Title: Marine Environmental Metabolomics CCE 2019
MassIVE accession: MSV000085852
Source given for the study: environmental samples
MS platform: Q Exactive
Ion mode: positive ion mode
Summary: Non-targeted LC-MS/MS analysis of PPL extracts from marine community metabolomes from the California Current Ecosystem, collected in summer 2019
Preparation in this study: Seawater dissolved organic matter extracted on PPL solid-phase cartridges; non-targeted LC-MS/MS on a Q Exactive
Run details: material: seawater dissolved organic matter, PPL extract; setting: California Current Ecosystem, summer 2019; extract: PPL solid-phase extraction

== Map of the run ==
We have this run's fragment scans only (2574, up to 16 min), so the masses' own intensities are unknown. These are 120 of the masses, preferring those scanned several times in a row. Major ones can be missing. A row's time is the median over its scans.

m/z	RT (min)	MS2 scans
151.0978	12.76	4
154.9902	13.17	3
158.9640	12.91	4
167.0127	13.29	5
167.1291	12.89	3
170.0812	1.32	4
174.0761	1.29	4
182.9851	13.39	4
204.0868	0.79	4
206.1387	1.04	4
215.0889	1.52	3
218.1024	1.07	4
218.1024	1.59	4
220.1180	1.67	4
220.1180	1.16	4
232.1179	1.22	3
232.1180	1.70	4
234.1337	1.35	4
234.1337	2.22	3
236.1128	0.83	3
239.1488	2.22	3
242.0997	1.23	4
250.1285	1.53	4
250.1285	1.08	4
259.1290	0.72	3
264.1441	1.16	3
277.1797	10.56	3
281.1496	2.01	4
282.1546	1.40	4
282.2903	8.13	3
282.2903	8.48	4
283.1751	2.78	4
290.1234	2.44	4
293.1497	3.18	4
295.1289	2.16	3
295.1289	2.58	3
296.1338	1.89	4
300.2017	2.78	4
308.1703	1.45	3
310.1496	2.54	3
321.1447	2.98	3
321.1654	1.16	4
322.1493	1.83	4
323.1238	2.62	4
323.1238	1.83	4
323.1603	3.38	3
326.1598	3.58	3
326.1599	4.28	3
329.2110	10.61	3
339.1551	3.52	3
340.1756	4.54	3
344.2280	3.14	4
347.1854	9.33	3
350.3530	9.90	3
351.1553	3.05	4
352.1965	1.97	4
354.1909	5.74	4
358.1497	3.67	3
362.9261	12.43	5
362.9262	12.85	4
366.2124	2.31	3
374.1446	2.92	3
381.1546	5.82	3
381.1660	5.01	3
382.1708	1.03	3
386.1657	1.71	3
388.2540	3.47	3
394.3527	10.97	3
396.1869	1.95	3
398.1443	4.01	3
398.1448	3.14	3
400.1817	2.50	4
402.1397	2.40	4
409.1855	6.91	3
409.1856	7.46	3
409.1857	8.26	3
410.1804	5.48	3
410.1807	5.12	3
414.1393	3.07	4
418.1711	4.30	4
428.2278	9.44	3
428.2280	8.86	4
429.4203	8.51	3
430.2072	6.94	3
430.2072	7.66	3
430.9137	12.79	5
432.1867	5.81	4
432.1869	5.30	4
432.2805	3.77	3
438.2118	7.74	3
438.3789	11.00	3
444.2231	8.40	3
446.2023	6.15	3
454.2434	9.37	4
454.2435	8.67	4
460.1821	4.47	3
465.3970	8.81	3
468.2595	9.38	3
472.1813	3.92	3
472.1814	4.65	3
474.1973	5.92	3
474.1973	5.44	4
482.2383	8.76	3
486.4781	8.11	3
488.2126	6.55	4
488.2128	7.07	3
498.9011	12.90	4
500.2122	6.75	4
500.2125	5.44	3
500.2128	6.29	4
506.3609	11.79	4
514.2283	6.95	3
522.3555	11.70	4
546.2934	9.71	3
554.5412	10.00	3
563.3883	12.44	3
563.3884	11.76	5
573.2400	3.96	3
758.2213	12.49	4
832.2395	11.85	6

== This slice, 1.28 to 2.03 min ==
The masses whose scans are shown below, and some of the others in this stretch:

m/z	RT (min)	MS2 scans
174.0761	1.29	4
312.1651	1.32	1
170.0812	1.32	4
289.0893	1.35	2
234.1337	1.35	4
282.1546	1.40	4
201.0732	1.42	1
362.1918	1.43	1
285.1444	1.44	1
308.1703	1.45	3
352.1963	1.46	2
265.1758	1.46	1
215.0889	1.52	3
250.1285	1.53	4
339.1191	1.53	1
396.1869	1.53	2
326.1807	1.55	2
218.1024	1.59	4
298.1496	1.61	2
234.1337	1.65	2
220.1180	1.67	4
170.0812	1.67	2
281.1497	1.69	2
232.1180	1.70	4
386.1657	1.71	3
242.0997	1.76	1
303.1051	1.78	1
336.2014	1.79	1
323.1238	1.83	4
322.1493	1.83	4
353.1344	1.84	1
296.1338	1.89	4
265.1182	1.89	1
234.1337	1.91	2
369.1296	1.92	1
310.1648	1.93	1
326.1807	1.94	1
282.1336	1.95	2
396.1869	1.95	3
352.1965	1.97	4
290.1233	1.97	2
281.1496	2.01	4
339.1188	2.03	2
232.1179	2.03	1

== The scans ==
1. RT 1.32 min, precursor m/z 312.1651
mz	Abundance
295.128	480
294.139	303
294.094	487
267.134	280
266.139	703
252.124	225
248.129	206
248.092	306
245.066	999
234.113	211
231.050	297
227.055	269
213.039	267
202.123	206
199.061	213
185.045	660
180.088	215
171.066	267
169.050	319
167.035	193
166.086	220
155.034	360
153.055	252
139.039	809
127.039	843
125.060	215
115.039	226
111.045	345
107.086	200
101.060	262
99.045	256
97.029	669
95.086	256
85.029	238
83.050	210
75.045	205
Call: Tentative composition C12H26NO8+. This ion alone may not settle the call. Estimated probability 0.78.
Peak formulas, by exact mass:
- m/z 75.045 C3H7O2+
- m/z 83.050 C5H7O+
- m/z 85.029 C4H5O2+
- m/z 95.086 C7H11+
- m/z 97.029 C5H5O2+
- m/z 99.045 C5H7O2+
- m/z 101.060 C5H9O2+
- m/z 107.086 C8H11+
- m/z 111.045 C6H7O2+
- m/z 115.039 C5H7O3+
- m/z 125.060 C7H9O2+
- m/z 127.039 C6H7O3+
- m/z 139.039 C7H7O3+
- m/z 153.055 C8H9O3+
- m/z 155.034 C7H7O4+
- m/z 166.086 C9H12NO2+
- m/z 167.035 C8H7O4+
- m/z 169.050 C8H9O4+
- m/z 171.066 C8H11O4+
- m/z 180.088 C6H14NO5+ (C6H12O3 lost)
- m/z 199.061 C9H11O5+

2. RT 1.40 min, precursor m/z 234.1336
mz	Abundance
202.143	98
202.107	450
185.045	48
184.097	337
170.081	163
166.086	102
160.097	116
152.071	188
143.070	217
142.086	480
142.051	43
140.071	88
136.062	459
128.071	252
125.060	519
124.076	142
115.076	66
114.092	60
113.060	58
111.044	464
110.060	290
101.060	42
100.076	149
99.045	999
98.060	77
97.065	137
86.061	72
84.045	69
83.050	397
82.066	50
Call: Tentatively N-(4-hydroxy-2,5-dimethoxy-6-methyloxan-3-yl)acetamide, COC1OC(C)C(OC)C(O)C1NC(C)=O or a related isomer (C10H19NO5, [M+H]+). Estimated probability 0.51. Class: Organooxygen compounds.
Peak formulas, by exact mass:
- m/z 82.066 C5H8N+ (C5H12O5 lost)
- m/z 83.050 C5H7O+ (C5H13NO4 lost)
- m/z 84.045 C4H6NO+ (C6H14O4 lost)
- m/z 86.061 C4H8NO+ (C6H12O4 lost)
- m/z 97.065 C6H9O+ (C4H11NO4 lost)
- m/z 98.060 C5H8NO+ (C5H12O4 lost)
- m/z 99.045 C5H7O2+ (C5H13NO3 lost)
- m/z 100.076 C5H10NO+ (C5H10O4 lost)
- m/z 101.060 C5H9O2+ (C5H11NO3 lost)
- m/z 110.060 C6H8NO+
- m/z 111.044 C6H7O2+
- m/z 113.060 C6H9O2+ (C4H11NO3 lost)
- m/z 114.092 C6H12NO+ (C4H8O4 lost)
- m/z 115.076 C6H11O2+ (C4H9NO3 lost)
- m/z 124.076 C7H10NO+
- m/z 125.060 C7H9O2+
- m/z 128.071 C6H10NO2+ (C4H10O3 lost)
- m/z 140.071 C7H10NO2+
- m/z 142.086 C7H12NO2+ (C3H8O3 lost)
- m/z 143.070 C7H11O3+ (C3H9NO2 lost)
- m/z 152.071 C8H10NO2+
- m/z 160.097 C7H14NO3+ (C3H6O2 lost)
- m/z 166.086 C9H12NO2+
- m/z 170.081 C8H12NO3+
- m/z 184.097 C9H14NO3+
- m/z 202.107 C9H16NO4+ (CH4O lost)

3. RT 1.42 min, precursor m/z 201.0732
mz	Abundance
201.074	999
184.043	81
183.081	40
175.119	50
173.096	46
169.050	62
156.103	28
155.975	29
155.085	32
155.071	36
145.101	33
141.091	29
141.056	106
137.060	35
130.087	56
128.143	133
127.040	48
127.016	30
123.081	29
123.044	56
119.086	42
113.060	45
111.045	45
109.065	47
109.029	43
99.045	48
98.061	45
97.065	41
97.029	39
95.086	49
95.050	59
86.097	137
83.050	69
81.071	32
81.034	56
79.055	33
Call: Small ions: 127.040 C6H7O3+.

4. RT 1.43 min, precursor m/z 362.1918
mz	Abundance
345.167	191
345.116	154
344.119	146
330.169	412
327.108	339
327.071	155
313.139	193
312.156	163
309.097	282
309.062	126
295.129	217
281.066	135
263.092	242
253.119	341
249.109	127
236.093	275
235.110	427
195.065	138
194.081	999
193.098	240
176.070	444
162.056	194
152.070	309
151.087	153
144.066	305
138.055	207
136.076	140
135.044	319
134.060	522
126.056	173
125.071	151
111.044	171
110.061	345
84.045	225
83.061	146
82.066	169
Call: Neutral losses: NH3 to 345.167. Small ions: 151.087 C8H11N2O+, 144.066 C6H10NO3+, 138.055 C7H8NO2+, 136.076 C8H10NO+, 126.056 C6H8NO2+, 125.071 C6H9N2O+, 111.044 C6H7O2+, 110.061 C6H8NO+, 84.045 C4H6NO+, 83.061 C4H7N2+, 82.066 C5H8N+.

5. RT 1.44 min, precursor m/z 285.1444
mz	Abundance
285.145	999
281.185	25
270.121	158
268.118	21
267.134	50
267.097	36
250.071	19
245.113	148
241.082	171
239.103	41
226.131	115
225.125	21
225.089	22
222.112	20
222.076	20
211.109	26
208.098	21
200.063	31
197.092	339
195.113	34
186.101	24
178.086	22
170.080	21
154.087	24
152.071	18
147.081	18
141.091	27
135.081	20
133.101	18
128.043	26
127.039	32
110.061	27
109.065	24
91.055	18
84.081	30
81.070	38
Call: C13H21N2O5+; most likely C13H20N2O5 as [M+H]+. No structure assigned. Estimated probability 0.85. Class: Carboxylic acids and derivatives.
Possible structures for C13H20N2O5 [M+H]+ (probability):
- Palythene, CC=CNC1=C(OC)C(=NCC(=O)O)CC(O)(CO)C1, p=0.47
- something else, p=0.53
Peak formulas, by exact mass:
- m/z 81.070 C6H9+
- m/z 84.081 C5H10N+
- m/z 91.055 C7H7+ (C6H14N2O5 lost)
- m/z 109.065 C7H9O+ (C6H12N2O4 lost)
- m/z 110.061 C6H8NO+ (C7H13NO4 lost)
- m/z 127.039 C6H7O3+ (C7H14N2O2 lost)
- m/z 133.101 C10H13+ (C3H8N2O5 lost)
- m/z 135.081 C9H11O+ (C4H10N2O4 lost)
- m/z 141.091 C8H13O2+ (C5H8N2O3 lost)
- m/z 147.081 C10H11O+ (C3H10N2O4 lost)
- m/z 152.071 C8H10NO2+ (C5H11NO3 lost)
- m/z 154.087 C8H12NO2+ (C5H9NO3 lost)
- m/z 178.086 C10H12NO2+ (C3H9NO3 lost)
- m/z 195.113 C10H15N2O2+ (C3H6O3 lost)
- m/z 197.092 C9H13N2O3+ (C4H8O2 lost)
- m/z 208.098 C11H14NO3+ (C2H7NO2 lost)
- m/z 211.109 C10H15N2O3+ (C3H6O2 lost)
- m/z 222.112 C12H16NO3+ (CH5NO2 lost)
- m/z 226.131 C11H18N2O3+•
- m/z 239.103 C11H15N2O4+ (C2H6O lost)
- m/z 241.082 C10H13N2O5+ (C3H8 lost)
- m/z 245.113 C10H17N2O5+ (C3H4 lost)
- m/z 268.118 C13H18NO5+ (NH3 lost)
- m/z 270.121 C12H18N2O5+•
- m/z 285.145 C13H21N2O5+ (precursor)

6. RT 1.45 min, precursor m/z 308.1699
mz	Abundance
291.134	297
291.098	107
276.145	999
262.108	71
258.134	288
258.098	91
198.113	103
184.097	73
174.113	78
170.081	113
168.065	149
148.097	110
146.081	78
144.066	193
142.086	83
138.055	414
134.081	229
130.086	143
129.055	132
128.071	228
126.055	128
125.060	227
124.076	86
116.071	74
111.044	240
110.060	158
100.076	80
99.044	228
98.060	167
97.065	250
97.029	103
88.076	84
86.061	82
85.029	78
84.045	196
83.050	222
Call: C13H26NO7+; most likely C13H25NO7 as [M+H]+. No structure assigned. This scan alone may not settle the call. Estimated probability 0.76.
Peak formulas, by exact mass:
- m/z 83.050 C5H7O+
- m/z 84.045 C4H6NO+
- m/z 85.029 C4H5O2+
- m/z 86.061 C4H8NO+
- m/z 88.076 C4H10NO+
- m/z 97.029 C5H5O2+
- m/z 97.065 C6H9O+
- m/z 98.060 C5H8NO+
- m/z 99.044 C5H7O2+
- m/z 100.076 C5H10NO+
- m/z 110.060 C6H8NO+
- m/z 111.044 C6H7O2+
- m/z 116.071 C5H10NO2+ (C8H16O5 lost)
- m/z 124.076 C7H10NO+
- m/z 125.060 C7H9O2+
- m/z 126.055 C6H8NO2+
- m/z 128.071 C6H10NO2+ (C7H16O5 lost)
- m/z 129.055 C6H9O3+ (C7H17NO4 lost)
- m/z 130.086 C6H12NO2+ (C7H14O5 lost)
- m/z 134.081 C5H12NO3+ (C8H14O4 lost)
- m/z 138.055 C7H8NO2+
- m/z 142.086 C7H12NO2+ (C6H14O5 lost)
- m/z 144.066 C6H10NO3+ (C7H16O4 lost)
- m/z 146.081 C6H12NO3+ (C7H14O4 lost)
- m/z 148.097 C6H14NO3+ (C7H12O4 lost)
- m/z 174.113 C8H16NO3+ (C5H10O4 lost)
- m/z 198.113 C10H16NO3+
- m/z 258.134 C12H20NO5+
- m/z 276.145 C12H22NO6+ (CH4O lost)

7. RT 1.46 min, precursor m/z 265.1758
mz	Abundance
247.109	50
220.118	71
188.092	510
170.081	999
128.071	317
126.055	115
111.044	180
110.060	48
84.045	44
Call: C11H25N2O5+; most likely C11H21NO5 as [M+NH4]+. No structure assigned. Estimated probability 0.84.
Peak formulas, by exact mass:
- m/z 84.045 C4H6NO+
- m/z 110.060 C6H8NO+
- m/z 111.044 C6H7O2+
- m/z 126.055 C6H8NO2+
- m/z 128.071 C6H10NO2+
- m/z 170.081 C8H12NO3+
- m/z 188.092 C8H14NO4+
- m/z 220.118 C9H18NO5+ (C2H7N lost)

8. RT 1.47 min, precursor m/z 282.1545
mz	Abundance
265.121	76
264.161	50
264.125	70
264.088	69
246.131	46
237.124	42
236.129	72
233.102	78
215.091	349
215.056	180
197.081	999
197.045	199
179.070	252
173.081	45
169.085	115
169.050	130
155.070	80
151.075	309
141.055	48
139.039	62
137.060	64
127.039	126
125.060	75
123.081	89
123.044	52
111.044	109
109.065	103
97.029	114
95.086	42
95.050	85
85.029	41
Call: Tentative composition C11H24NO7+. Estimated probability 0.76.
Peak formulas, by exact mass:
- m/z 85.029 C4H5O2+
- m/z 95.050 C6H7O+
- m/z 95.086 C7H11+
- m/z 97.029 C5H5O2+
- m/z 109.065 C7H9O+
- m/z 111.044 C6H7O2+
- m/z 123.044 C7H7O2+
- m/z 123.081 C8H11O+
- m/z 125.060 C7H9O2+
- m/z 127.039 C6H7O3+
- m/z 137.060 C8H9O2+
- m/z 139.039 C7H7O3+
- m/z 141.055 C7H9O3+
- m/z 151.075 C9H11O2+
- m/z 155.070 C8H11O3+
- m/z 169.050 C8H9O4+
- m/z 169.085 C9H13O3+
- m/z 173.081 C8H13O4+
- m/z 179.070 C10H11O3+
- m/z 197.081 C10H13O4+
- m/z 215.091 C10H15O5+
- m/z 233.102 C10H17O6+

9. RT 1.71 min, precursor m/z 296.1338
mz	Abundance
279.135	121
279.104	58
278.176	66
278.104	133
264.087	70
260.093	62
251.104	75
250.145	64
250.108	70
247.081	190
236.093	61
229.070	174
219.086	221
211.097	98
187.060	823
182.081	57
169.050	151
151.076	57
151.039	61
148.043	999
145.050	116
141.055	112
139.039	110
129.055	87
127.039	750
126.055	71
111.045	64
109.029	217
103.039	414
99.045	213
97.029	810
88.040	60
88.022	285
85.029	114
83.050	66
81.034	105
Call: C11H22NO8+; most likely C11H18O8 as [M+NH4]+. No structure assigned. Estimated probability 0.94.
Peak formulas, by exact mass:
- m/z 81.034 C5H5O+
- m/z 83.050 C5H7O+
- m/z 85.029 C4H5O2+
- m/z 97.029 C5H5O2+
- m/z 99.045 C5H7O2+ (C6H15NO6 lost)
- m/z 103.039 C4H7O3+ (C7H15NO5 lost)
- m/z 109.029 C6H5O2+
- m/z 111.045 C6H7O2+
- m/z 127.039 C6H7O3+
- m/z 129.055 C6H9O3+ (C5H13NO5 lost)
- m/z 139.039 C7H7O3+
- m/z 141.055 C7H9O3+
- m/z 145.050 C6H9O4+ (C5H13NO4 lost)
- m/z 151.039 C8H7O3+
- m/z 151.076 C9H11O2+
- m/z 169.050 C8H9O4+
- m/z 182.081 C9H12NO3+
- m/z 187.060 C8H11O5+
- m/z 219.086 C9H15O6+ (C2H7NO2 lost)
- m/z 247.081 C10H15O7+

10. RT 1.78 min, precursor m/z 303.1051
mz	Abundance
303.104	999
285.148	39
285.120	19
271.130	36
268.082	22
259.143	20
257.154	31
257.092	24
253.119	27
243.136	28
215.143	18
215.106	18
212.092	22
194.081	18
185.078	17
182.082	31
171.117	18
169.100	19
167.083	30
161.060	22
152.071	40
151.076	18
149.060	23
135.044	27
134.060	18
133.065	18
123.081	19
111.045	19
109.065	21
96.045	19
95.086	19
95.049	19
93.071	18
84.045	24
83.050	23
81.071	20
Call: Tentative composition C11H20NaO8+. This ion alone may not settle the call.

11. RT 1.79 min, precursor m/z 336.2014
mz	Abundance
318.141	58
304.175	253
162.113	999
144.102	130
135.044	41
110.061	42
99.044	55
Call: C15H30NO7+; most likely C15H29NO7 as [M+H]+. No structure assigned. Estimated probability 0.71.
Peak formulas, by exact mass:
- m/z 99.044 C5H7O2+
- m/z 110.061 C6H8NO+
- m/z 135.044 C8H7O2+
- m/z 144.102 C7H14NO2+ (C8H16O5 lost)
- m/z 162.113 C7H16NO3+ (C8H14O4 lost)

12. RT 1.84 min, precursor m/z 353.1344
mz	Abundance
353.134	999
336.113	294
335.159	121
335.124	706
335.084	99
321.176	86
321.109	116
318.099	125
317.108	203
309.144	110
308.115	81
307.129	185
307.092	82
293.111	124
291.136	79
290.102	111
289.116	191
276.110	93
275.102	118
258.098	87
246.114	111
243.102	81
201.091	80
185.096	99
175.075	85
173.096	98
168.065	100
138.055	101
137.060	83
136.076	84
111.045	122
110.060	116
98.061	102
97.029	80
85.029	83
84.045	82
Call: Tentative composition C16H21N2O7+. Estimated probability 0.60.
Peak formulas, by exact mass:
- m/z 84.045 C4H6NO+
- m/z 85.029 C4H5O2+
- m/z 97.029 C5H5O2+
- m/z 98.061 C5H8NO+
- m/z 110.060 C6H8NO+
- m/z 111.045 C6H7O2+
- m/z 136.076 C8H10NO+
- m/z 137.060 C8H9O2+
- m/z 138.055 C7H8NO2+
- m/z 168.065 C8H10NO3+ (C8H11NO4 lost)
- m/z 173.096 C12H13O+ (C4H8N2O6 lost)
- m/z 175.075 C11H11O2+ (C5H10N2O5 lost)
- m/z 185.096 C13H13O+ (C3H8N2O6 lost)
- m/z 201.091 C13H13O2+ (C3H8N2O5 lost)
- m/z 243.102 C15H15O3+ (CH6N2O4 lost)
- m/z 246.114 C14H16NO3+ (C2H5NO4 lost)
- m/z 258.098 C11H16NO6+ (C5H5NO lost)
- m/z 289.116 C12H19NO7+•
- m/z 290.102 C15H16NO5+ (CH5NO2 lost)
- m/z 291.136 C15H19N2O4+ (CH2O3 lost)
- m/z 307.129 C15H19N2O5+ (CH2O2 lost)
- m/z 318.099 C16H16NO6+ (H2O + NH3 lost)
- m/z 321.109 C15H17N2O6+ (CH4O lost)
- m/z 335.124 C16H19N2O6+ (H2O lost)
- m/z 353.134 C16H21N2O7+ (precursor)

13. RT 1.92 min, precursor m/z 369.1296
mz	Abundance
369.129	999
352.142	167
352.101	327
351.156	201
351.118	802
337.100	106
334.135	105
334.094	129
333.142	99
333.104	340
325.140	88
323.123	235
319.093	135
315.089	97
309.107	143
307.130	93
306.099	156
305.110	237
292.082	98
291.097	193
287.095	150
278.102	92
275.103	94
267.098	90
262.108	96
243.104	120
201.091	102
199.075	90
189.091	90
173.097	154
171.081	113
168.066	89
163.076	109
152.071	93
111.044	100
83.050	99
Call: The ion is C16H21N2O8+.

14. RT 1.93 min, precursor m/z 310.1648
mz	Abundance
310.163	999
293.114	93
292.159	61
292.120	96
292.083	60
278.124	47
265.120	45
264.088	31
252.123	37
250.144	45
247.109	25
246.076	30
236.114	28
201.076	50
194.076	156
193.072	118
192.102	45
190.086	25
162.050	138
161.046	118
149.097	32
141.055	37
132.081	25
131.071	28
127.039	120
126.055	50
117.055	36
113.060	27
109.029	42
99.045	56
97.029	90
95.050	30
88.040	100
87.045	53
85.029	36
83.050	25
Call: Neutral losses: C2H4O2 to 250.144. Small ions: 149.097 C10H13O+, 132.081 C9H10N+, 131.071 C6H11O3+, 127.039 C6H7O3+, 126.055 C6H8NO2+, 117.055 C5H9O3+, 113.060 C6H9O2+, 109.029 C6H5O2+, 99.045 C5H7O2+, 97.029 C5H5O2+, 95.050 C6H7O+, 88.040 C3H6NO2+, 87.045 C4H7O2+, 85.029 C4H5O2+, 83.050 C5H7O+.

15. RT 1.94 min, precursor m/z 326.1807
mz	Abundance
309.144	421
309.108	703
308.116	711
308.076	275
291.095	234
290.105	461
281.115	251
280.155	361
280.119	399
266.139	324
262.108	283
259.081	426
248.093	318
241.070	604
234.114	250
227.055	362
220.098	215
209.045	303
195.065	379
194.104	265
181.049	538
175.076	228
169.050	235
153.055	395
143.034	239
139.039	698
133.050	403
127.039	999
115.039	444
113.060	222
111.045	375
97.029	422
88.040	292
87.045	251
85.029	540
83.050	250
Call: Small ions: 133.050 C5H9O4+, 115.039 C5H7O3+, 113.060 C6H9O2+, 111.045 C6H7O2+, 97.029 C5H5O2+, 88.040 C3H6NO2+, 87.045 C4H7O2+, 85.029 C4H5O2+, 83.050 C5H7O+.

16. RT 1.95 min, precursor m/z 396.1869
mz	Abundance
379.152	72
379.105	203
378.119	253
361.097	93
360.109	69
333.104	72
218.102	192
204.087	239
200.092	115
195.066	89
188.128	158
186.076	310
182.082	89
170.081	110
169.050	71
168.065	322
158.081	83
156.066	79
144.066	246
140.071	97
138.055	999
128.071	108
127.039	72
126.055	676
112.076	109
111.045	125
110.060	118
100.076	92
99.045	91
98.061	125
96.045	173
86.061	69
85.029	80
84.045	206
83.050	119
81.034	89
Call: Tentatively COC1OC(C)C(OC2OC(CO)C(O)C(OC)C2NC(C)=O)C(O)C1O or a related isomer (C16H29NO10, [M+H]+). Estimated probability 0.50. Class: Organooxygen compounds.
Peak formulas, by exact mass:
- m/z 81.034 C5H5O+
- m/z 83.050 C5H7O+
- m/z 84.045 C4H6NO+
- m/z 85.029 C4H5O2+
- m/z 86.061 C4H8NO+
- m/z 96.045 C5H6NO+
- m/z 98.061 C5H8NO+
- m/z 99.045 C5H7O2+
- m/z 100.076 C5H10NO+
- m/z 110.060 C6H8NO+
- m/z 111.045 C6H7O2+
- m/z 112.076 C6H10NO+
- m/z 126.055 C6H8NO2+
- m/z 127.039 C6H7O3+
- m/z 128.071 C6H10NO2+
- m/z 138.055 C7H8NO2+
- m/z 140.071 C7H10NO2+
- m/z 144.066 C6H10NO3+
- m/z 156.066 C7H10NO3+
- m/z 158.081 C7H12NO3+
- m/z 168.065 C8H10NO3+
- m/z 169.050 C8H9O4+
- m/z 170.081 C8H12NO3+
- m/z 182.082 C9H12NO3+
- m/z 186.076 C8H12NO4+
- m/z 188.128 C9H18NO3+
- m/z 195.066 C10H11O4+
- m/z 200.092 C9H14NO4+ (C7H16O6 lost)
- m/z 204.087 C8H14NO5+ (C8H16O5 lost)

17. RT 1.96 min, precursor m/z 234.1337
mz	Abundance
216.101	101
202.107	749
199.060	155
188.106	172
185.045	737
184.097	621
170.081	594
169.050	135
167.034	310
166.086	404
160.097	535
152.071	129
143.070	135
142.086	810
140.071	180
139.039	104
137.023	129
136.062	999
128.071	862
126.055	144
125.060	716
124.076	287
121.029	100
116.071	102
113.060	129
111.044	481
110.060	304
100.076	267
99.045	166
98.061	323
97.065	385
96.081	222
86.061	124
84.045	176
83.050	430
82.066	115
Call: The ion is C10H20NO5+. Estimated probability 1.00. Class: Organooxygen compounds.
Peak formulas, by exact mass:
- m/z 82.066 C5H8N+ (C5H12O5 lost)
- m/z 83.050 C5H7O+ (C5H13NO4 lost)
- m/z 84.045 C4H6NO+ (C6H14O4 lost)
- m/z 86.061 C4H8NO+ (C6H12O4 lost)
- m/z 96.081 C6H10N+ (C4H10O5 lost)
- m/z 97.065 C6H9O+ (C4H11NO4 lost)
- m/z 98.061 C5H8NO+ (C5H12O4 lost)
- m/z 99.045 C5H7O2+ (C5H13NO3 lost)
- m/z 100.076 C5H10NO+ (C5H10O4 lost)
- m/z 110.060 C6H8NO+
- m/z 111.044 C6H7O2+
- m/z 113.060 C6H9O2+ (C4H11NO3 lost)
- m/z 116.071 C5H10NO2+ (C5H10O3 lost)
- m/z 121.029 C7H5O2+
- m/z 124.076 C7H10NO+
- m/z 125.060 C7H9O2+
- m/z 126.055 C6H8NO2+
- m/z 128.071 C6H10NO2+ (C4H10O3 lost)
- m/z 139.039 C7H7O3+
- m/z 140.071 C7H10NO2+
- m/z 142.086 C7H12NO2+ (C3H8O3 lost)
- m/z 143.070 C7H11O3+ (C3H9NO2 lost)
- m/z 152.071 C8H10NO2+
- m/z 160.097 C7H14NO3+ (C3H6O2 lost)
- m/z 166.086 C9H12NO2+
- m/z 170.081 C8H12NO3+
- m/z 184.097 C9H14NO3+
- m/z 202.107 C9H16NO4+ (CH4O lost)

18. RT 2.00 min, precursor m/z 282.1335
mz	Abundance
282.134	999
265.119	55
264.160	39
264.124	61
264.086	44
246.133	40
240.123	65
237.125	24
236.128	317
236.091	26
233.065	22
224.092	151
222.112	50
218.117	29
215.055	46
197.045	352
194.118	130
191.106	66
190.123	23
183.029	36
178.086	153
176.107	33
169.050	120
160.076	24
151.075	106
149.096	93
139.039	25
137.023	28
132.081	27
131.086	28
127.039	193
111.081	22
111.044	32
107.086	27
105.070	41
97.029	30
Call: Likely CC(=O)CC(C)NC(Cc1ccc(O)c(O)c1)C(=O)O or a close isomer (C14H19NO5, [M+H]+). Estimated probability 0.71.
Peak formulas, by exact mass:
- m/z 97.029 C5H5O2+ (C9H15NO3 lost)
- m/z 105.070 C8H9+ (C6H11NO5 lost)
- m/z 107.086 C8H11+ (C6H9NO5 lost)
- m/z 111.044 C6H7O2+ (C8H13NO3 lost)
- m/z 111.081 C7H11O+ (C7H9NO4 lost)
- m/z 127.039 C6H7O3+ (C8H13NO2 lost)
- m/z 131.086 C10H11+ (C4H9NO5 lost)
- m/z 132.081 C9H10N+ (C5H10O5 lost)
- m/z 137.023 C7H5O3+ (C7H15NO2 lost)
- m/z 139.039 C7H7O3+ (C7H13NO2 lost)
- m/z 149.096 C10H13O+ (C4H7NO4 lost)
- m/z 151.075 C9H11O2+ (C5H9NO3 lost)
- m/z 160.076 C10H10NO+ (C4H10O4 lost)
- m/z 169.050 C8H9O4+ (C6H11NO lost)
- m/z 176.107 C11H14NO+ (C3H6O4 lost)
- m/z 178.086 C10H12NO2+ (C4H8O3 lost)
- m/z 183.029 C8H7O5+ (C6H13N lost)
- m/z 190.123 C12H16NO+ (C2H4O4 lost)
- m/z 191.106 C12H15O2+ (C2H5NO3 lost)
- m/z 194.118 C11H16NO2+ (C3H4O3 lost)
- m/z 197.045 C9H9O5+ (C5H11N lost)
- m/z 218.117 C13H16NO2+ (CH2O2 + H2O lost)
- m/z 222.112 C12H16NO3+ (C2H4O2 lost)
- m/z 224.092 C11H14NO4+ (C3H6O lost)
- m/z 236.128 C13H18NO3+ (CH2O2 lost)
- m/z 240.123 C12H18NO4+ (C2H2O lost)
- m/z 264.124 C14H18NO4+ (H2O lost)
- m/z 282.134 C14H20NO5+ (precursor)

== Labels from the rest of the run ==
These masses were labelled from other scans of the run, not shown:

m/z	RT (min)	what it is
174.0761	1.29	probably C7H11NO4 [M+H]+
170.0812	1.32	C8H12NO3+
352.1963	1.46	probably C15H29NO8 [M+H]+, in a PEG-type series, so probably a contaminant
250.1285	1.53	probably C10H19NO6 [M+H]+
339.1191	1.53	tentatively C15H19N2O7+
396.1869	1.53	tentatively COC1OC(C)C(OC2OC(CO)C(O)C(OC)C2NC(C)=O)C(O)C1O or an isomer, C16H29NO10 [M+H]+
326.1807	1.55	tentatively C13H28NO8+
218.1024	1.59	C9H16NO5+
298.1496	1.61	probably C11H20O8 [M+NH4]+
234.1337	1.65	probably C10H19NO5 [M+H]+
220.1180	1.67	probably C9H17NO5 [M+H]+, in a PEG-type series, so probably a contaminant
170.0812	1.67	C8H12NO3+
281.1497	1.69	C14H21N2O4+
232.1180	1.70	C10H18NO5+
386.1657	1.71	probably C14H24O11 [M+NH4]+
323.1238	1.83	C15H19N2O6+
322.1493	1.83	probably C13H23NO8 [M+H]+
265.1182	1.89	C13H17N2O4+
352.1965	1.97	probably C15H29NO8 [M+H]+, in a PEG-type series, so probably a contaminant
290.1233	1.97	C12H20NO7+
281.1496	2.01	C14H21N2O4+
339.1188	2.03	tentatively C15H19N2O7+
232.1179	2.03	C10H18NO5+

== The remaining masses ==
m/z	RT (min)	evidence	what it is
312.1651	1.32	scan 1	tentatively C12H26NO8+
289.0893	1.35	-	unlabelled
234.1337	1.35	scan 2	tentatively N-(4-hydroxy-2,5-dimethoxy-6-methyloxan-3-yl)acetamide or an isomer, C10H19NO5 [M+H]+
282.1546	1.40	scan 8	tentatively C11H24NO7+
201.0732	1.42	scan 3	unlabelled
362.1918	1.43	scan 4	unlabelled
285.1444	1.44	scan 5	probably C13H20N2O5 [M+H]+
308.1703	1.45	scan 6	probably C13H25NO7 [M+H]+, in a PEG-type series, so probably a contaminant
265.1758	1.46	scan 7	probably C11H21NO5 [M+NH4]+
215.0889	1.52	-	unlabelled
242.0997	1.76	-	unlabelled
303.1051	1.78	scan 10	tentatively C11H20NaO8+
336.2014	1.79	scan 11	probably C15H29NO7 [M+H]+
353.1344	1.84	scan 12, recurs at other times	tentatively C16H21N2O7+ (perhaps background, or a peak's tail)
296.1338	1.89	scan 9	probably C11H18O8 [M+NH4]+
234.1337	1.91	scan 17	C10H20NO5+
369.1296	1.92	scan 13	probably C16H21N2O8+
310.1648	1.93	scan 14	unlabelled
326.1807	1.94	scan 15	unlabelled
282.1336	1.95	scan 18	likely CC(=O)CC(C)NC(Cc1ccc(O)c(O)c1)C(=O)O or an isomer, C14H19NO5 [M+H]+
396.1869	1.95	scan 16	tentatively COC1OC(C)C(OC2OC(CO)C(O)C(OC)C2NC(C)=O)C(O)C1O or an isomer, C16H29NO10 [M+H]+